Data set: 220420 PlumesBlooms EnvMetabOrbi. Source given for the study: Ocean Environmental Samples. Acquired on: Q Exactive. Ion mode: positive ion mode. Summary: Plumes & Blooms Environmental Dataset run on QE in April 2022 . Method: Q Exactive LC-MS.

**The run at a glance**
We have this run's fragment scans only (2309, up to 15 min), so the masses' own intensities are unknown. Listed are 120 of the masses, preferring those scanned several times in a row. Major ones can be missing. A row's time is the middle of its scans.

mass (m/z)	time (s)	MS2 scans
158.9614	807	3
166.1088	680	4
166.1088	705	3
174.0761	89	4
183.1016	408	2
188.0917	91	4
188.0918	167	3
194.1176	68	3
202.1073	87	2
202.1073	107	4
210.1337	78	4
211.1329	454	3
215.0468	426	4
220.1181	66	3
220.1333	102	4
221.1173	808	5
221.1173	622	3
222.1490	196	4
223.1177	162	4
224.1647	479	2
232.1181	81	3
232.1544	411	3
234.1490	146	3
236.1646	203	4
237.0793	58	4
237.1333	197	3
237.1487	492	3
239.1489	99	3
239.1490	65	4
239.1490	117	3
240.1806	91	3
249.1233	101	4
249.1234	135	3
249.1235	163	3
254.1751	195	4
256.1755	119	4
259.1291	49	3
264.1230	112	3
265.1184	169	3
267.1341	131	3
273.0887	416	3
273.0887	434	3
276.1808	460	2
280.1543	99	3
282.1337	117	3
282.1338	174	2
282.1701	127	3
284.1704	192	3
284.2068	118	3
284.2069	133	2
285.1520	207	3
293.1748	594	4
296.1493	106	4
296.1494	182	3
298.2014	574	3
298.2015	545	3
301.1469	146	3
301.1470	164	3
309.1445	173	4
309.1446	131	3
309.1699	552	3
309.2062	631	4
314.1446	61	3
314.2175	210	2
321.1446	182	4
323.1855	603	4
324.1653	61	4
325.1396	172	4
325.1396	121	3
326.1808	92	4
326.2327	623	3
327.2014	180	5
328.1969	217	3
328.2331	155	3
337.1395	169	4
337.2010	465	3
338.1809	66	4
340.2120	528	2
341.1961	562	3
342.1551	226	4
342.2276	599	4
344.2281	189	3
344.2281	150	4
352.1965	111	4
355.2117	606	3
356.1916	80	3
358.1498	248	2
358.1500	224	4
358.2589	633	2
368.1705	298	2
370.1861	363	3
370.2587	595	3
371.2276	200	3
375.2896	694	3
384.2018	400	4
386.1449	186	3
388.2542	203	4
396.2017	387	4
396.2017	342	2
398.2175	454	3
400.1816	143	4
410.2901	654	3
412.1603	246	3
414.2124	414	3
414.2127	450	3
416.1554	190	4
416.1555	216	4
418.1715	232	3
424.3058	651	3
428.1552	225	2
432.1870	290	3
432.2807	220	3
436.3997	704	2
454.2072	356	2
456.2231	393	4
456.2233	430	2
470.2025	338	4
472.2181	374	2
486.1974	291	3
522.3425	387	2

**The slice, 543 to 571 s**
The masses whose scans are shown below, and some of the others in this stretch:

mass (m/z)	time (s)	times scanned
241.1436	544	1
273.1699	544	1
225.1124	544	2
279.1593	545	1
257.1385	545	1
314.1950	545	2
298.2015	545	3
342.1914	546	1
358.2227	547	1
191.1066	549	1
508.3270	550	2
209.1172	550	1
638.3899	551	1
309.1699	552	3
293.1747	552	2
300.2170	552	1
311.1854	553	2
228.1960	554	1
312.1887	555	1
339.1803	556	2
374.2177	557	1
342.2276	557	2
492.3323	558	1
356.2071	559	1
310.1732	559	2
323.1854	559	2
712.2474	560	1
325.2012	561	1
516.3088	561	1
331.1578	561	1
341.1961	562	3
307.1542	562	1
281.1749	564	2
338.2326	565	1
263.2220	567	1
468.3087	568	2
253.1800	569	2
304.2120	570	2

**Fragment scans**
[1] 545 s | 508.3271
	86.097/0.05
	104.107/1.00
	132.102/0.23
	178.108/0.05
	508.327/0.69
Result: [M+H]+ of C28H45NO7; probably CCC=CCC=CCC=CCC=CCC=CCC(=O)OCC(O)COC(OCC[N+](C)(C)C)C(=O)[O-] or a near isomer. (p = 0.71)

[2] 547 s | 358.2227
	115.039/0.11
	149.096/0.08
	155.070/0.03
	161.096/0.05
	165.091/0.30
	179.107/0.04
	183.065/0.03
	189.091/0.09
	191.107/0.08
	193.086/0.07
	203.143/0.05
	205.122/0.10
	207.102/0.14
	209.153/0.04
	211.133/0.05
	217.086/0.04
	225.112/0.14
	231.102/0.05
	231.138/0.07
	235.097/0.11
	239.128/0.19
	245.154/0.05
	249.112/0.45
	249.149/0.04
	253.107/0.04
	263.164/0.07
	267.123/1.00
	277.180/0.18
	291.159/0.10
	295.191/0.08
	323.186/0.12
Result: Assigned ions: 323.186 C18H27O5+, 277.180 C17H25O3+, 239.128 C13H19O4+, 225.112 C12H17O4+, 165.091 C10H13O2+, 115.039 C5H7O3+. Likely formula C18H28O6 ([M+NH4]+, ion C18H32NO6+). Some main peaks are unassigned, so the spectrum may be mixed.

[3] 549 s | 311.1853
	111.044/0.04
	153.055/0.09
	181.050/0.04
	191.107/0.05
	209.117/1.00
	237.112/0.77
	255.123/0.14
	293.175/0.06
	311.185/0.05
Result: Ion formula probably C17H27O5+. (p = 0.83)

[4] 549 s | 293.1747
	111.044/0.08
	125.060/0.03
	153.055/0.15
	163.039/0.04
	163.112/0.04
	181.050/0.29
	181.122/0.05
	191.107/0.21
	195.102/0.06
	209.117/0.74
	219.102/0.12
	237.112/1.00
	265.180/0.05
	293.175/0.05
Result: Fragments: 237.112 C13H17O4+, 209.117 C12H17O3+, 191.107 C12H15O2+, 181.050 C9H9O4+. Likely formula C17H24O4 ([M+H]+, ion C17H25O4+). (p = 0.84)

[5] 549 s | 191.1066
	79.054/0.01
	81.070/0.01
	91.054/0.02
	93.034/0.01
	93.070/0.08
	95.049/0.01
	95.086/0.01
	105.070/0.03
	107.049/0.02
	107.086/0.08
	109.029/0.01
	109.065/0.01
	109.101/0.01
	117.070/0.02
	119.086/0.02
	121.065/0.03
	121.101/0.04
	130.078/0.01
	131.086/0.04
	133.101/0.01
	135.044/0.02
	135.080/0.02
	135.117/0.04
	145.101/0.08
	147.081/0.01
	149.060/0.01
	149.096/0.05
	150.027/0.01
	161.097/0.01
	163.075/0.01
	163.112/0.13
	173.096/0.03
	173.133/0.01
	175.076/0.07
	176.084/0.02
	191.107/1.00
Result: Ion formula C12H15O2+; adduct and structure open. (p = 1.00)

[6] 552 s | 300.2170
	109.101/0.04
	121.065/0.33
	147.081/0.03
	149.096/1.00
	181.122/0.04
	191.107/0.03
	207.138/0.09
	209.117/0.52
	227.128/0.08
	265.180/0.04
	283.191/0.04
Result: Fragments: 149.096 C10H13O+, 121.065 C8H9O+. Likely formula C16H26O4 ([M+NH4]+, ion C16H30NO4+). (p = 0.93)

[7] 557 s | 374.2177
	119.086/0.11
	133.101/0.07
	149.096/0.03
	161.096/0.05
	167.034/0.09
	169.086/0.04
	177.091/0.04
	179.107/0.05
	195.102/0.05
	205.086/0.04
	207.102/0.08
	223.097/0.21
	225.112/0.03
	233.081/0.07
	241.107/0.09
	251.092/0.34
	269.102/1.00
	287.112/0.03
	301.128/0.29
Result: Likely formula C18H28O7 ([M+NH4]+, ion C18H32NO7+). Some main peaks are unassigned, so the spectrum may be mixed.

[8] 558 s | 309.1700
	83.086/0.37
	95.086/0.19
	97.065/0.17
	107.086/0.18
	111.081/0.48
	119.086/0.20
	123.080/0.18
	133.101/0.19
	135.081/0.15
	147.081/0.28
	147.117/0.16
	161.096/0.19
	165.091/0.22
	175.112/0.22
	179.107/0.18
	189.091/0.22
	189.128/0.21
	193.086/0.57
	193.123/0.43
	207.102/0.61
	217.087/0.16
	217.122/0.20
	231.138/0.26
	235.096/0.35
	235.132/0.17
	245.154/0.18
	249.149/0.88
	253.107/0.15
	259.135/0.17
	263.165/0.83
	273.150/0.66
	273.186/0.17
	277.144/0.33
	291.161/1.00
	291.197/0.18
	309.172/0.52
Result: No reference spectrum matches. No confident formula. Precursor loses CH4O to 277.144, CH2O2 to 263.165, C2H4O2 to 249.149, CH2O2 + H2O to 245.154. Small ions: 165.091 C10H13O2+, 119.086 C9H11+, 111.081 C7H11O+, 95.086 C7H11+, 83.086 C6H11+.

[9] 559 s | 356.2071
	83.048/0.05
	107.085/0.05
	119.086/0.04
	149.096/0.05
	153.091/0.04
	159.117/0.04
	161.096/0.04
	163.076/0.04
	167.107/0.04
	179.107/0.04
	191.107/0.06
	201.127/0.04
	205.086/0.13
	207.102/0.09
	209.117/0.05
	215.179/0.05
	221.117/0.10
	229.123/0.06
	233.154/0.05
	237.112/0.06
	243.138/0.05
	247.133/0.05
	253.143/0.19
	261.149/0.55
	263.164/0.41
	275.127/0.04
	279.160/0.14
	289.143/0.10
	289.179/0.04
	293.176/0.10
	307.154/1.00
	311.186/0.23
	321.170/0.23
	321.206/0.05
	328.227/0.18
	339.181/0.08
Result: Ion formula probably C18H30NO6+. (p = 0.87)

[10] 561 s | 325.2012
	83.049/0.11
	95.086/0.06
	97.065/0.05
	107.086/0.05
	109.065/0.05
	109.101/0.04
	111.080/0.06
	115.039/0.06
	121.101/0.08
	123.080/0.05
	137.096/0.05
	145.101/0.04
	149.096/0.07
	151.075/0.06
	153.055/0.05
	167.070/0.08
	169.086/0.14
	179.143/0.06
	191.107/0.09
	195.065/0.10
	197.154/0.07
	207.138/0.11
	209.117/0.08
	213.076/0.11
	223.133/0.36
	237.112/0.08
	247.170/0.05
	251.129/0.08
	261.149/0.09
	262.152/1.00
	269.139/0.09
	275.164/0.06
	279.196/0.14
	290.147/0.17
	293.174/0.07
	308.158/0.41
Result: Ion formula C18H29O5+; adduct and structure open. This scan alone may not settle the call. Some main peaks are unassigned, so the spectrum may be mixed.

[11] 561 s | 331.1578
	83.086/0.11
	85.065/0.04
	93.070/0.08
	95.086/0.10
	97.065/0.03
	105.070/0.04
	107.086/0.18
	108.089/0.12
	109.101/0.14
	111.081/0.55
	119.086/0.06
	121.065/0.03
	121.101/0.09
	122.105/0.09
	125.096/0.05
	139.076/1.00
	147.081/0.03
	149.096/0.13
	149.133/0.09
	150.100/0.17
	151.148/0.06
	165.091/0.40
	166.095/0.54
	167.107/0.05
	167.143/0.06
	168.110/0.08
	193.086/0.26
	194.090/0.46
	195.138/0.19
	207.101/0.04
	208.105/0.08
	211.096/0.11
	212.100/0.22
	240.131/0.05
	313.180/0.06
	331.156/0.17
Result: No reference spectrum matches. No confident formula. Small ions: 165.091 C10H13O2+, 139.076 C8H11O2+, 111.081 C7H11O+, 109.101 C8H13+, 107.086 C8H11+.

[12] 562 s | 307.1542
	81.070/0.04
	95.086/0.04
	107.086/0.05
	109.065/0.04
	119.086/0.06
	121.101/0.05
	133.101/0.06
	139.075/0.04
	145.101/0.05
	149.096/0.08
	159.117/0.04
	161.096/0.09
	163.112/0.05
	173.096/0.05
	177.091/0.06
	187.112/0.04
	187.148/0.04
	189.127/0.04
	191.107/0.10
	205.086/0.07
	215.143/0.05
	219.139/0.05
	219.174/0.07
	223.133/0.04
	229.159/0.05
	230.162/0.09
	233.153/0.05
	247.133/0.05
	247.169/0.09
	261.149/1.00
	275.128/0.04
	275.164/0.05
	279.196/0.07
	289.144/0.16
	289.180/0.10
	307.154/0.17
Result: Ion formula C17H23O5+; adduct and structure open. (p = 0.99)

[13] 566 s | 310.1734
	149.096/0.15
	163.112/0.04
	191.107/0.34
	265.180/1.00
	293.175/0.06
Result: Ion formula probably C17H25O5+. The selected precursor is its M+1 isotope peak. (p = 0.85)

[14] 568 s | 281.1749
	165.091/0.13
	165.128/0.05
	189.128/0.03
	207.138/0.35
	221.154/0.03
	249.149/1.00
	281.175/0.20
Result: Fragment formulas: 249.149 C15H21O3+, 207.138 C13H19O2+, 165.128 C11H17O+, 165.091 C10H13O2+. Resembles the [M+H]+ spectrum of Methyl jasmonate (CCC=CCC1C(=O)CCC1CC(=O)OC, m/z 225.1485); the precursor differs by +C3H4O. Likely C16H24O4, observed as [M+H]+. The formula is firmer than the structure.

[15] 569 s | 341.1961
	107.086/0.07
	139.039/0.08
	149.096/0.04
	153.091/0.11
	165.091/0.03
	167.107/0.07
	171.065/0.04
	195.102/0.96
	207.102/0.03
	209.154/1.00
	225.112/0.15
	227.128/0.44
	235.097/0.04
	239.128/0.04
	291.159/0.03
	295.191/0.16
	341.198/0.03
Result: Fragment formulas: 227.128 C12H19O4+, 209.154 C13H21O2+, 195.102 C11H15O3+. Ion formula C18H29O6+; adduct and structure open. (p = 0.99)

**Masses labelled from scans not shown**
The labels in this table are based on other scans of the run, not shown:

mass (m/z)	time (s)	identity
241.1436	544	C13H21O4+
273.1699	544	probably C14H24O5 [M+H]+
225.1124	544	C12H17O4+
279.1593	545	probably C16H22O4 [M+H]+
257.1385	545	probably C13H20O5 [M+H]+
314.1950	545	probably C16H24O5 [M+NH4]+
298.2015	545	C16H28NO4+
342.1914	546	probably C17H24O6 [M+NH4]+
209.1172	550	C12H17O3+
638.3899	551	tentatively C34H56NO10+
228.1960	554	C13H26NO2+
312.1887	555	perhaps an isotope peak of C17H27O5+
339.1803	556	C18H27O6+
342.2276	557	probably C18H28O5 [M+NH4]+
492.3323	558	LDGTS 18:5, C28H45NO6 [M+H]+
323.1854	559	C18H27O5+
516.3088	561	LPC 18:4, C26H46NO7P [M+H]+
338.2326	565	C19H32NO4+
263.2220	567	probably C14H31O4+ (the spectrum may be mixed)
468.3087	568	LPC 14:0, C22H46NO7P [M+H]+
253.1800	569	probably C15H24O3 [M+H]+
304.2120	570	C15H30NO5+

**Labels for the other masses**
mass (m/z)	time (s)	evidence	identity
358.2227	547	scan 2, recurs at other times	probably C18H28O6 [M+NH4]+ (the spectrum may be mixed) (perhaps background, or a peak's tail)
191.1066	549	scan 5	C12H15O2+
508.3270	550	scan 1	likely CCC=CCC=CCC=CCC=CCC=CCC(=O)OCC(O)COC(OCC[N+](C)(C)C)C(=O)[O-] or an isomer, C28H45NO7 [M+H]+
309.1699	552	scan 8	unlabelled
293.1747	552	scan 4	probably C17H24O4 [M+H]+
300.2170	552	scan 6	probably C16H26O4 [M+NH4]+
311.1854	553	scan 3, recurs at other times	tentatively C17H27O5+ (perhaps background, or a peak's tail)
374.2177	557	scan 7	probably C18H28O7 [M+NH4]+ (the spectrum may be mixed)
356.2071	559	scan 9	tentatively C18H30NO6+
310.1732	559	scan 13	perhaps an isotope peak of C17H25O5+
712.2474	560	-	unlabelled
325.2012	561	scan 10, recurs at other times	probably C18H29O5+ (the spectrum may be mixed) (perhaps background, or a peak's tail)
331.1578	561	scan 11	unlabelled
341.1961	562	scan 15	C18H29O6+
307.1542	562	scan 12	C17H23O5+
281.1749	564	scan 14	probably C16H24O4 [M+H]+